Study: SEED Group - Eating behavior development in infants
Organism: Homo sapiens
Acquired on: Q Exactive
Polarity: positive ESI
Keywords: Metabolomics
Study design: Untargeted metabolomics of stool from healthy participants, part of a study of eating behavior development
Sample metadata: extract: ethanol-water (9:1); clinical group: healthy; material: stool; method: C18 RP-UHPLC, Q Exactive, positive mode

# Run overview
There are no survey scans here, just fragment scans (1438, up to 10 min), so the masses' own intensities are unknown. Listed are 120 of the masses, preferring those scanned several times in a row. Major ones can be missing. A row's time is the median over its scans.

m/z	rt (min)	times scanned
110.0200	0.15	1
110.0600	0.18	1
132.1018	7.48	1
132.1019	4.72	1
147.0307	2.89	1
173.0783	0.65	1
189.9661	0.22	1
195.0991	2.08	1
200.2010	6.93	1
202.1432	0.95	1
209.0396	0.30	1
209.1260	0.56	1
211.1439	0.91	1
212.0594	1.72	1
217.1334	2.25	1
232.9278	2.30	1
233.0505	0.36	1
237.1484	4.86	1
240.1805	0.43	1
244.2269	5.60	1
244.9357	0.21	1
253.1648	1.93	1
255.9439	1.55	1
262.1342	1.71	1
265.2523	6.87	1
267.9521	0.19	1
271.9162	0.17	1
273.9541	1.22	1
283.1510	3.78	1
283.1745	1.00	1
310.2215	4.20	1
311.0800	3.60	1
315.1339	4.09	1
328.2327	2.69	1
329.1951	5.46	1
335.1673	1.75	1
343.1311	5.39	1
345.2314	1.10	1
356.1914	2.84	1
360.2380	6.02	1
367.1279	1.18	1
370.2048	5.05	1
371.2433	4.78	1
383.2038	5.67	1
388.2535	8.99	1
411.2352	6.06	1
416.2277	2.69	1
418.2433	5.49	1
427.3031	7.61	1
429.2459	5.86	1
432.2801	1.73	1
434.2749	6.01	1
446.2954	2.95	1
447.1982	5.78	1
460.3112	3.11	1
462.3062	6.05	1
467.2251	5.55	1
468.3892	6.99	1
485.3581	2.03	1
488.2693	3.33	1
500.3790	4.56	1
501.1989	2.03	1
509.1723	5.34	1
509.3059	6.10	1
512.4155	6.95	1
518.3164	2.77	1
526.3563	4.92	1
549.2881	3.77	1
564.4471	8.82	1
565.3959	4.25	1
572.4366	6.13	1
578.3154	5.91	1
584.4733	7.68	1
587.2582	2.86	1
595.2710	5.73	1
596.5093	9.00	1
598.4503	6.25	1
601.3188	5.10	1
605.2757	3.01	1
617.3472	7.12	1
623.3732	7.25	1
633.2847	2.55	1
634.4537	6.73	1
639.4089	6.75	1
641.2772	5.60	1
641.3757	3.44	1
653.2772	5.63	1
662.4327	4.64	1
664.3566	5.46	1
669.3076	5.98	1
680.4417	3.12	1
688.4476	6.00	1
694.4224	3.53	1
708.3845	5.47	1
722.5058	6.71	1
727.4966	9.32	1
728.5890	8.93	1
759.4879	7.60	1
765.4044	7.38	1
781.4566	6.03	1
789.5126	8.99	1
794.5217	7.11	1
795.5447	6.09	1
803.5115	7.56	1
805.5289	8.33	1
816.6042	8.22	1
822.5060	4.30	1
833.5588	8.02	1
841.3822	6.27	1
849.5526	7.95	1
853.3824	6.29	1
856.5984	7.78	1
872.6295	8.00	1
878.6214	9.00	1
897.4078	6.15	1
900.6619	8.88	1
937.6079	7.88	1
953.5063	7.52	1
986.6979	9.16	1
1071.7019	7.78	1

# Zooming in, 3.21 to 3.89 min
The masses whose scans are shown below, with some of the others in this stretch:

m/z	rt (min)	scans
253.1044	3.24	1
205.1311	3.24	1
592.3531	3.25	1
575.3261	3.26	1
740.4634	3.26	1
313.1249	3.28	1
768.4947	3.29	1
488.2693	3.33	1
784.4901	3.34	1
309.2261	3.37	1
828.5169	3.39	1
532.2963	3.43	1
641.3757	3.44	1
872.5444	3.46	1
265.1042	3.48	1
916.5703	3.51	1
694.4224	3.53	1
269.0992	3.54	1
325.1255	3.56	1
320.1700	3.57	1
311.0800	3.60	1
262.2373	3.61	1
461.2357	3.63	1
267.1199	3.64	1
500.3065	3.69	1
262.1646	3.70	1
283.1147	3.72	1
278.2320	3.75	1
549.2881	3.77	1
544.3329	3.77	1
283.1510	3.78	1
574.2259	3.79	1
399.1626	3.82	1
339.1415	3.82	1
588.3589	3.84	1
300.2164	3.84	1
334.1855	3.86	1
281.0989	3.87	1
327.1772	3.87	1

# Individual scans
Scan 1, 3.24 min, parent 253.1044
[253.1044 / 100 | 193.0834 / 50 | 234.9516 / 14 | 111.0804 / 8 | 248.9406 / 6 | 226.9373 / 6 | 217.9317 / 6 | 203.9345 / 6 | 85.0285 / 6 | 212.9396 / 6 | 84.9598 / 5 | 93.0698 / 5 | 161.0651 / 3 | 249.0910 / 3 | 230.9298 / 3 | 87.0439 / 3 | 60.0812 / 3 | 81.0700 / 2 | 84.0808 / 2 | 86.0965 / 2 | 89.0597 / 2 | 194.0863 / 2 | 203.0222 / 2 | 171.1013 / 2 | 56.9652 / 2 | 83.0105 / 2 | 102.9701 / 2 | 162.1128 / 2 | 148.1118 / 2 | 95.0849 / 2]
C11H18NaO5+; most likely C11H18O5 as [M+Na]+. No structure assigned.
Peak formulas, by exact mass:
m/z 81.0700 C6H9+
m/z 85.0285 C4H5O2+
m/z 87.0439 C4H7O2+
m/z 89.0597 C4H9O2+
m/z 93.0698 C7H9+
m/z 111.0804 C7H11O+
m/z 193.0834 C9H14NaO3+
m/z 253.1044 precursor

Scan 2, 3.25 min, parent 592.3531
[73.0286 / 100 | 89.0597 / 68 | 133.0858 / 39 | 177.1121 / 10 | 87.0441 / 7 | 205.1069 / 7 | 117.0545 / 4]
C25H54NO14+; most likely C25H50O14 as [M+NH4]+. No structure assigned. Class: Carboxylic acids and derivatives.
Peak formulas, by exact mass:
m/z 73.0286 C3H5O2+
m/z 87.0441 C4H7O2+
m/z 89.0597 C4H9O2+
m/z 177.1121 C8H17O4+
m/z 205.1069 C9H17O5+
Structure candidates for C25H50O14 [M+NH4]+, most likely first:
O=COCCOCCOCCOCCOCCOCCOCCOCCOCCOCCOCCOCCO (in silico), p=19%
COC(=O)COCCOCCOCCOCCOCCOCCOCCOCCOCCOCCOCCO, p=5%
O=C(O)CCOCCOCCOCCOCCOCCOCCOCCOCCOCCOCCOCCO, p=4%
none of these, p=72%

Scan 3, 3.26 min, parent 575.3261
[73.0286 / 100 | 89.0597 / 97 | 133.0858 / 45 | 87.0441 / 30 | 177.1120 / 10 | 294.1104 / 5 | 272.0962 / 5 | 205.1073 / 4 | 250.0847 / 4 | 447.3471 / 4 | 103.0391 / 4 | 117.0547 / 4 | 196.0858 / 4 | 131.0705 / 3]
Comes out with scan 2, and together they fit one molecule, C25H50O14, as [M+NH4]+ there and [M+H]+ here. The ion is then C25H51O14+.
Peak formulas, by exact mass:
m/z 73.0286 C3H5O2+
m/z 87.0441 C4H7O2+
m/z 89.0597 C4H9O2+
m/z 177.1120 C8H17O4+
m/z 205.1073 C9H17O5+
Structure candidates for C25H50O14 [M+H]+, most likely first:
O=COCCOCCOCCOCCOCCOCCOCCOCCOCCOCCOCCOCCO (in silico), p=16%
O=C(O)CCOCCOCCOCCOCCOCCOCCOCCOCCOCCOCCOCCO, p=6%
COC(=O)COCCOCCOCCOCCOCCOCCOCCOCCOCCOCCOCCO, p=4%
none of these, p=74%

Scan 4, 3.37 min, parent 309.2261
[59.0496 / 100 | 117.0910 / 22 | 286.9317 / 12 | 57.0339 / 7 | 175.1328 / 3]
C15H33O6+; most likely C15H32O6 as [M+H]+. No structure assigned.
Peak formulas, by exact mass:
m/z 57.0339 C3H5O+
m/z 59.0496 C3H7O+
m/z 117.0910 C6H13O2+
Structure candidates for C15H32O6 [M+H]+, most likely first:
PPG (5), CC(O)COC(C)COC(C)COC(C)COC(C)CO, p=28%
CC(O)COCC(C)OC(C)COCC(C)OC(C)CO, p=8%
CC(O)COC(C)COCC(C)OCC(C)OCC(C)O, p=4%
OCCCOCCCOCCCOCCCOCCCO, p=3%
none of these, p=57%

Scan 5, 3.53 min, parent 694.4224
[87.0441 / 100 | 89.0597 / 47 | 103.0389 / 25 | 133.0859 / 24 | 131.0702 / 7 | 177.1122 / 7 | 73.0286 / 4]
C30H64NO16+; most likely C30H60O16 as [M+NH4]+. No structure assigned.
Peak formulas, by exact mass:
m/z 87.0441 C4H7O2+
m/z 89.0597 C4H9O2+
m/z 103.0389 C4H7O3+
m/z 131.0702 C6H11O3+
m/z 177.1122 C8H17O4+
Structure candidates for C30H60O16 [M+NH4]+, most likely first:
CC(=O)OCCOCCOCCOCCOCCOCCOCCOCCOCCOCCOCCOCCOCCOCCO (in silico), p=18%
none of these, p=82%

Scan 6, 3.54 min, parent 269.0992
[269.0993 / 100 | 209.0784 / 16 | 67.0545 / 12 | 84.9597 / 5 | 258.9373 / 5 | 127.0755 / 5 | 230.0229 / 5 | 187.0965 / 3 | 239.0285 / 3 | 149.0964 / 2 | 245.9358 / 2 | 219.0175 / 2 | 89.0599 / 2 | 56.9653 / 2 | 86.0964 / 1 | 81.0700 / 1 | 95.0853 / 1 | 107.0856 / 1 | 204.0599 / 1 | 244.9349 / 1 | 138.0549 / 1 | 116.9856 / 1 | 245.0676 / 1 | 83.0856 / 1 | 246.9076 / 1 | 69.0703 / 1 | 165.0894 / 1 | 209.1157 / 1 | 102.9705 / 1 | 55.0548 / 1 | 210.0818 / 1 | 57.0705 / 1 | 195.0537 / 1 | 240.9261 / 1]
C11H18NaO6+; most likely C11H18O6 as [M+Na]+. No structure assigned.
Peak formulas, by exact mass:
m/z 67.0545 C5H7+
m/z 69.0703 C5H9+
m/z 81.0700 C6H9+
m/z 83.0856 C6H11+
m/z 89.0599 C4H9O2+
m/z 95.0853 C7H11+
m/z 107.0856 C8H11+
m/z 127.0755 C7H11O2+
m/z 149.0964 C10H13O+
m/z 187.0965 C9H15O4+
m/z 209.0784 C9H14NaO4+
m/z 269.0993 precursor
Structure candidates for C11H18O6 [M+Na]+, most likely first:
[3-acetyloxy-2-(acetyloxymethyl)-2-methylpropyl] acetate, CC(=O)OCC(C)(COC(C)=O)COC(C)=O, p=10%
[4-acetyloxy-3-(acetyloxymethyl)butyl] acetate, CC(=O)OCCC(COC(C)=O)COC(C)=O, p=5%
none of these, p=85%

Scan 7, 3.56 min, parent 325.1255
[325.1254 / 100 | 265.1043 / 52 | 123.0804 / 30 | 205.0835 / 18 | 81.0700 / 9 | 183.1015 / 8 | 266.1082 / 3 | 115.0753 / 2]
C14H22NaO7+; most likely C14H22O7 as [M+Na]+. No structure assigned.
Peak formulas, by exact mass:
m/z 81.0700 C6H9+
m/z 123.0804 C8H11O+
m/z 183.1015 C10H15O3+
m/z 205.0835 C10H14NaO3+
m/z 265.1043 C12H18NaO5+
m/z 325.1254 precursor
Structure candidates for C14H22O7 [M+Na]+, most likely first:
(5,6-diacetyloxy-3,4-dimethyloxan-2-yl)methyl acetate, CC(=O)OCC1OC(OC(C)=O)C(OC(C)=O)C(C)C1C, p=19%
CC(=O)OCC(OC(C)=O)C1CCC(C(C)OC(C)=O)O1, p=7%
(3,6-diacetyloxy-4,5-dimethyloxan-2-yl)methyl acetate, CC(=O)OCC1OC(OC(C)=O)C(C)C(C)C1OC(C)=O, p=6%
(3,4-diacetyloxy-5,6-dimethyloxan-2-yl)methyl acetate, CC(=O)OCC1OC(C)C(C)C(OC(C)=O)C1OC(C)=O, p=5%
(3,5-diacetyloxy-4,6-dimethyloxan-2-yl)methyl acetate, CC(=O)OCC1OC(C)C(OC(C)=O)C(C)C1OC(C)=O, p=5%
none of these, p=58%

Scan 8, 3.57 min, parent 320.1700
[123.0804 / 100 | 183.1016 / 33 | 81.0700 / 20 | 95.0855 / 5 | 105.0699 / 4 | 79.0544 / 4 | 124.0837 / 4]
Comes out with scan 7, and the two masses fit one molecule, C14H22O7, as [M+Na]+ there and [M+NH4]+ here. That would make the ion C14H26NO7+.
Peak formulas, by exact mass:
m/z 79.0544 C6H7+
m/z 81.0700 C6H9+
m/z 95.0855 C7H11+
m/z 105.0699 C8H9+
m/z 123.0804 C8H11O+
m/z 183.1016 C10H15O3+
Structure candidates for C14H22O7 [M+NH4]+, most likely first:
(5,6-diacetyloxy-3,4-dimethyloxan-2-yl)methyl acetate, CC(=O)OCC1OC(OC(C)=O)C(OC(C)=O)C(C)C1C, p=13%
CC(=O)OCC1OC(OC(C)=O)C(C)C(OC(C)=O)C1C, p=8%
(3,6-diacetyloxy-4,5-dimethyloxan-2-yl)methyl acetate, CC(=O)OCC1OC(OC(C)=O)C(C)C(C)C1OC(C)=O, p=6%
(3,4-diacetyloxy-5,6-dimethyloxan-2-yl)methyl acetate, CC(=O)OCC1OC(C)C(C)C(OC(C)=O)C1OC(C)=O, p=5%
CC(=O)OCC1OC(C)C(OC(C)=O)C(OC(C)=O)C1C, p=5%
none of these, p=63%

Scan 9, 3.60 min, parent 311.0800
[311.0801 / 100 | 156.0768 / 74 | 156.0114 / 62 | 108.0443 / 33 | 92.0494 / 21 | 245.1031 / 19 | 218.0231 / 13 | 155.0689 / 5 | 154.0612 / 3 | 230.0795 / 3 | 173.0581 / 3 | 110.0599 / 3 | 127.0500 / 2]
Level 2: Sulfadimethoxine | C12H14N4O4S | [M+H]+ | COc1cc(NS(=O)(=O)c2ccc(N)cc2)nc(OC)n1 The spectrum does not separate it from Sulfadoxine (COc1ncnc(NS(=O)(=O)c2ccc(N)cc2)c1OC).
Peak formulas, by exact mass:
m/z 92.0494 C6H6N+
m/z 108.0443 C6H6NO+
m/z 110.0599 C6H8NO+
m/z 127.0500 C5H7N2O2+
m/z 154.0612 C6H8N3O2+
m/z 156.0114 C6H6NO2S+
m/z 156.0768 C6H10N3O2+
m/z 218.0231 C6H8N3O4S+
m/z 245.1031 C12H13N4O2+
m/z 311.0801 precursor

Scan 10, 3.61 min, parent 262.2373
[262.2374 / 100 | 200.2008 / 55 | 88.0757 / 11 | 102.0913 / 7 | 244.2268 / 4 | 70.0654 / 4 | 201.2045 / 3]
Composition C14H32NO3+; not identified further. Class: Organonitrogen compounds.
Peak formulas, by exact mass:
m/z 70.0654 C4H8N+
m/z 88.0757 C4H10NO+
m/z 102.0913 C5H12NO+
m/z 200.2008 C12H26NO+
m/z 244.2268 C14H30NO2+
m/z 262.2374 precursor

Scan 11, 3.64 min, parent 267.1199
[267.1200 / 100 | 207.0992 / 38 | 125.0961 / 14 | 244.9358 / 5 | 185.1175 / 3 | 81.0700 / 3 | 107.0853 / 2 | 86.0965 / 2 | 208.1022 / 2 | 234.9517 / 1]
C12H20NaO5+; most likely C12H20O5 as [M+Na]+. No structure assigned.
Peak formulas, by exact mass:
m/z 81.0700 C6H9+
m/z 107.0853 C8H11+
m/z 125.0961 C8H13O+
m/z 185.1175 C10H17O3+
m/z 207.0992 C10H16NaO3+
m/z 267.1200 precursor
Structure candidates for C12H20O5 [M+Na]+, most likely first:
[(3R,5R,6S)-5-acetyloxy-2,4,6-trimethyloxan-3-yl] acetate, CC(=O)OC1C(C)OC(C)C(OC(C)=O)C1C, p=10%
[(4S,5R)-2-acetyloxy-4,5,6-trimethyloxan-3-yl] acetate, CC(=O)OC1OC(C)C(C)C(C)C1OC(C)=O, p=8%
CC(=O)OC1C(C)OC(C)C(C)C1OC(C)=O, p=6%
(4-acetyloxy-3,6-dimethyloxan-2-yl)methyl acetate, CC(=O)OCC1OC(C)CC(OC(C)=O)C1C, p=5%
CC(=O)OC1OC(C)C(OC(C)=O)C(C)C1C, p=5%
none of these, p=66%

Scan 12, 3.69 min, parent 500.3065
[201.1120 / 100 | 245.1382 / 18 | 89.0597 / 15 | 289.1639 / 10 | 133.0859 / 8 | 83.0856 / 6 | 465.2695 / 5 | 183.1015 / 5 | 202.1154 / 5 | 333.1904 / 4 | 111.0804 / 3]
C22H46NO11+; most likely C22H42O11 as [M+NH4]+. No structure assigned.
Peak formulas, by exact mass:
m/z 83.0856 C6H11+
m/z 89.0597 C4H9O2+
m/z 183.1015 C10H15O3+
m/z 201.1120 C10H17O4+
m/z 245.1382 C12H21O5+
m/z 465.2695 C22H41O10+

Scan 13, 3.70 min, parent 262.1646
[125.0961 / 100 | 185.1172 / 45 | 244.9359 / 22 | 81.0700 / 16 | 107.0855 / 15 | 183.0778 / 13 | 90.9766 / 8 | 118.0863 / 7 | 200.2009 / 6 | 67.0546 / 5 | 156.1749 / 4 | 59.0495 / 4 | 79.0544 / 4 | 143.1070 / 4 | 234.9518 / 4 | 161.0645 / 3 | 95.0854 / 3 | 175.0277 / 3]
Appears at about the same time as scan 11, and together they fit one molecule, C12H20O5, as [M+Na]+ there and [M+NH4]+ here. That would make the ion C12H24NO5+.
Peak formulas, by exact mass:
m/z 67.0546 C5H7+
m/z 81.0700 C6H9+
m/z 107.0855 C8H11+
m/z 125.0961 C8H13O+
m/z 156.1749 C10H22N+
m/z 185.1172 C10H17O3+
Structure candidates for C12H20O5 [M+NH4]+, most likely first:
(4-acetyloxy-3,6-dimethyloxan-2-yl)methyl acetate, CC(=O)OCC1OC(C)CC(OC(C)=O)C1C, p=5%
[(3S,4R)-6-acetyloxy-3,4-dimethyloxan-2-yl]methyl acetate, CC(=O)OCC1OC(OC(C)=O)CC(C)C1C, p=5%
[(4S,5R)-2-acetyloxy-4,5,6-trimethyloxan-3-yl] acetate, CC(=O)OC1OC(C)C(C)C(C)C1OC(C)=O, p=4%
none of these, p=86%

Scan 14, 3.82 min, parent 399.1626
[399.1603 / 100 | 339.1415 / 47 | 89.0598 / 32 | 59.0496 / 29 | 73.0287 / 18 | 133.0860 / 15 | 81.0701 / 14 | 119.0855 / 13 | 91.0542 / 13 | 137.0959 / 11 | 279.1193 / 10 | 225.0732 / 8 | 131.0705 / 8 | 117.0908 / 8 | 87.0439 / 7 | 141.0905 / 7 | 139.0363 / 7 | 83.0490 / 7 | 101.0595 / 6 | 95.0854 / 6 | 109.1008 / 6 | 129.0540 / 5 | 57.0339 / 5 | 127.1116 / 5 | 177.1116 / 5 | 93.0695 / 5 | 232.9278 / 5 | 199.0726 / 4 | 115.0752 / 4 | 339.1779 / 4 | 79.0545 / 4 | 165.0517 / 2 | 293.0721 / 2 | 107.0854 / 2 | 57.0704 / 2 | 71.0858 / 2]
C17H28NaO9+; most likely C17H28O9 as [M+Na]+. No structure assigned.
Peak formulas, by exact mass:
m/z 57.0339 C3H5O+
m/z 57.0704 C4H9+
m/z 59.0496 C3H7O+
m/z 71.0858 C5H11+
m/z 73.0287 C3H5O2+
m/z 79.0545 C6H7+
m/z 81.0701 C6H9+
m/z 83.0490 C5H7O+
m/z 87.0439 C4H7O2+
m/z 89.0598 C4H9O2+
m/z 91.0542 C7H7+
m/z 93.0695 C7H9+
m/z 95.0854 C7H11+
m/z 101.0595 C5H9O2+
m/z 107.0854 C8H11+
m/z 109.1008 C8H13+
m/z 115.0752 C6H11O2+
m/z 117.0908 C6H13O2+
m/z 119.0855 C9H11+
m/z 127.1116 C8H15O+
m/z 129.0540 C6H9O3+
m/z 131.0705 C6H11O3+
m/z 137.0959 C9H13O+
m/z 139.0363 C5H8NaO3+
m/z 141.0905 C8H13O2+
m/z 165.0517 C7H10NaO3+
m/z 177.1116 C8H17O4+
m/z 225.0732 C9H14NaO5+
m/z 279.1193 C13H20NaO5+
m/z 339.1415 C15H24NaO7+
m/z 399.1603 precursor

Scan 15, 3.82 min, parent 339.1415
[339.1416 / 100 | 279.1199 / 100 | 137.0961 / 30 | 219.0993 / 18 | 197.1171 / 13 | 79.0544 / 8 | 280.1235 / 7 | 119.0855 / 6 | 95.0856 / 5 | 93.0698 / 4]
C15H24NaO7+; most likely C15H24O7 as [M+Na]+. No structure assigned.
Peak formulas, by exact mass:
m/z 79.0544 C6H7+
m/z 95.0856 C7H11+
m/z 119.0855 C9H11+
m/z 137.0961 C9H13O+
m/z 197.1171 C11H17O3+
m/z 219.0993 C11H16NaO3+
m/z 279.1199 C13H20NaO5+
m/z 339.1416 precursor
Structure candidates for C15H24O7 [M+Na]+, most likely first:
CC(=O)OCC(OC(C)=O)C1(C)CCC(C(C)OC(C)=O)O1, p=9%
CC(=O)OC(C)C1OC(OC(C)=O)C(OC(C)=O)C(C)C1C, p=8%
CC(=O)OCC1CC(C)C(OC(C)=O)C(OC(C)=O)C(C)O1, p=7%
CCC1OC(COC(C)=O)C(OC(C)=O)C(C)C1OC(C)=O, p=4%
none of these, p=72%

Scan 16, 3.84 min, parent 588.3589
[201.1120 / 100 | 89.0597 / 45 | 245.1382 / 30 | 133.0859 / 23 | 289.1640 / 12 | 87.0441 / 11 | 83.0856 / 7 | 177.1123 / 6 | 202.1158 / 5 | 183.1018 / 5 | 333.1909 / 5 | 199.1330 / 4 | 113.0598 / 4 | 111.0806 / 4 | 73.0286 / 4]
C26H54NO13+; most likely C26H50O13 as [M+NH4]+. No structure assigned.
Peak formulas, by exact mass:
m/z 83.0856 C6H11+
m/z 87.0441 C4H7O2+
m/z 89.0597 C4H9O2+
m/z 113.0598 C6H9O2+
m/z 177.1123 C8H17O4+
m/z 183.1018 C10H15O3+
m/z 199.1330 C11H19O3+
m/z 201.1120 C10H17O4+
m/z 245.1382 C12H21O5+
m/z 289.1640 C14H25O6+
Structure candidates for C26H50O13 [M+NH4]+, most likely first:
O=C(CCCCCCC(=O)OCCOCCOCCOCCOCCO)OCCOCCOCCOCCO (in silico), p=19%
none of these, p=81%

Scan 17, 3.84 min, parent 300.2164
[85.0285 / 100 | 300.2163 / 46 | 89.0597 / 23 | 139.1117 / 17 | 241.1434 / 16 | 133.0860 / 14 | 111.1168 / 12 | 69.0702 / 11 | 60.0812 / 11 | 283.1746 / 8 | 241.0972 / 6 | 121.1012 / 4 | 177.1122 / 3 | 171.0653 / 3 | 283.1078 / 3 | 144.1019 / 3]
acylcarnitine; CAR 9:1; C16H29NO4; [M+H]+.
Peak formulas, by exact mass:
m/z 60.0812 C3H10N+
m/z 69.0702 C5H9+
m/z 85.0285 C4H5O2+
m/z 111.1168 C8H15+
m/z 139.1117 C9H15O+
m/z 241.1434 C13H21O4+
m/z 300.2163 precursor

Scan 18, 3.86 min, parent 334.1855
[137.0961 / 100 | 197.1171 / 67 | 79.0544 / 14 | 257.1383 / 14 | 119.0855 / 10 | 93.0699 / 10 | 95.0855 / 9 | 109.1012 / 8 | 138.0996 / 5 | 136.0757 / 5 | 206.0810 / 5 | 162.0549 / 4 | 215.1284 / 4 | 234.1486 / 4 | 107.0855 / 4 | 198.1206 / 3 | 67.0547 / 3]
Appears at about the same time as scan 15, and the two masses fit one molecule, C15H24O7, as [M+Na]+ there and [M+NH4]+ here. That would make the ion C15H28NO7+.
Peak formulas, by exact mass:
m/z 79.0544 C6H7+
m/z 93.0699 C7H9+
m/z 95.0855 C7H11+
m/z 109.1012 C8H13+
m/z 119.0855 C9H11+
m/z 137.0961 C9H13O+
m/z 162.0549 C9H8NO2+
m/z 197.1171 C11H17O3+
m/z 215.1284 C11H19O4+
m/z 257.1383 C13H21O5+

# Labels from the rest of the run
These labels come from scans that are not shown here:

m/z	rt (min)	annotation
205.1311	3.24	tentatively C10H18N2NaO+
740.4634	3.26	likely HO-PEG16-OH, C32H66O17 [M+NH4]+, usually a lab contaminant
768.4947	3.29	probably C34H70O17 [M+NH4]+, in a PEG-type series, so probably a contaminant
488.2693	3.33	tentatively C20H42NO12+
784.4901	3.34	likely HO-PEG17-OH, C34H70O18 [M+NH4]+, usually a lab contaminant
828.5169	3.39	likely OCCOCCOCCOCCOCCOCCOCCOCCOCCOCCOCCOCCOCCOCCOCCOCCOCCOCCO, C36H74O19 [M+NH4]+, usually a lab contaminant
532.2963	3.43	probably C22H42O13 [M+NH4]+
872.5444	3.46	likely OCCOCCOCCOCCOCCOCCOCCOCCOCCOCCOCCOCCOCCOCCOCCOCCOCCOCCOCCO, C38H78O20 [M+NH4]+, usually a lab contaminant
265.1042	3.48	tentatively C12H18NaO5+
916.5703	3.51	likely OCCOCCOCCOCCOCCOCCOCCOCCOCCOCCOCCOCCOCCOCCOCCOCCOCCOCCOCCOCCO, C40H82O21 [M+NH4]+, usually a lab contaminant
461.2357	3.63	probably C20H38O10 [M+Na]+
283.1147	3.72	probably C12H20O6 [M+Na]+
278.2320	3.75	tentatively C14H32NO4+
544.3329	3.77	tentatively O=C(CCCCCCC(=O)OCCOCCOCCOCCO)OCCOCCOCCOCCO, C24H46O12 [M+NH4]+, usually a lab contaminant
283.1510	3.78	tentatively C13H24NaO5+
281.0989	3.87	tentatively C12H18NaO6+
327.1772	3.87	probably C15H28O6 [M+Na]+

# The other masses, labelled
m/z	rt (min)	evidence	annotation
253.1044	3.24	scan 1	probably C11H18O5 [M+Na]+
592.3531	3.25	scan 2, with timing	probably [M+NH4]+ of the molecule that gives 575.3261 (C25H50O14)
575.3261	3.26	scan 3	probably C25H50O14 [M+H]+
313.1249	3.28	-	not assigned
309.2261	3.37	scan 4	probably C15H32O6 [M+H]+
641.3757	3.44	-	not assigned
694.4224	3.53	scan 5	probably C30H60O16 [M+NH4]+
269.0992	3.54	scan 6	probably C11H18O6 [M+Na]+
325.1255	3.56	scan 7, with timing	probably [M+Na]+ of the molecule that gives 320.1700 (C14H22O7)
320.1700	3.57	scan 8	probably C14H22O7 [M+NH4]+
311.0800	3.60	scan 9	putatively Sulfadimethoxine or an isomer, C12H14N4O4S [M+H]+, often an added standard
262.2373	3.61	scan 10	C14H32NO3+
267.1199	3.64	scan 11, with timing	probably [M+Na]+ of the molecule that gives 262.1646 (C12H20O5)
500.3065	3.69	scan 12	probably C22H42O11 [M+NH4]+
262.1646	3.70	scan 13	probably C12H20O5 [M+NH4]+
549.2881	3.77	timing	probably [M+Na]+ of the molecule that gives 544.3329 (tentatively O=C(CCCCCCC(=O)OCCOCCOCCOCCO)OCCOCCOCCOCCO), usually a lab contaminant
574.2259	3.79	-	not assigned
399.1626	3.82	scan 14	probably C17H28O9 [M+Na]+
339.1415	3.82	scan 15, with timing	probably [M+Na]+ of the molecule that gives 334.1855 (C15H24O7)
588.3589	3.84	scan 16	probably C26H50O13 [M+NH4]+
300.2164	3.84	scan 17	CAR 9:1, C16H29NO4 [M+H]+
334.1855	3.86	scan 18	probably C15H24O7 [M+NH4]+

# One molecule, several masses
- At 3.26 min, 2 masses probably come from one molecule, C25H50O14: 575.3261 [M+H]+ and 592.3531 [M+NH4]+.
- At 3.57 min, 2 masses probably come from one molecule, C14H22O7: 320.1700 [M+NH4]+ and 325.1255 [M+Na]+.
- At 3.70 min, 2 masses probably come from one molecule, C12H20O5: 262.1646 [M+NH4]+ and 267.1199 [M+Na]+.
- At 3.77 min, 2 masses probably come from one molecule, tentatively O=C(CCCCCCC(=O)OCCOCCOCCOCCO)OCCOCCOCCOCCO (C24H46O12), usually a lab contaminant: 544.3329 [M+NH4]+ and 549.2881 [M+Na]+.
- At 3.86 min, 2 masses probably come from one molecule, C15H24O7: 334.1855 [M+NH4]+ and 339.1415 [M+Na]+.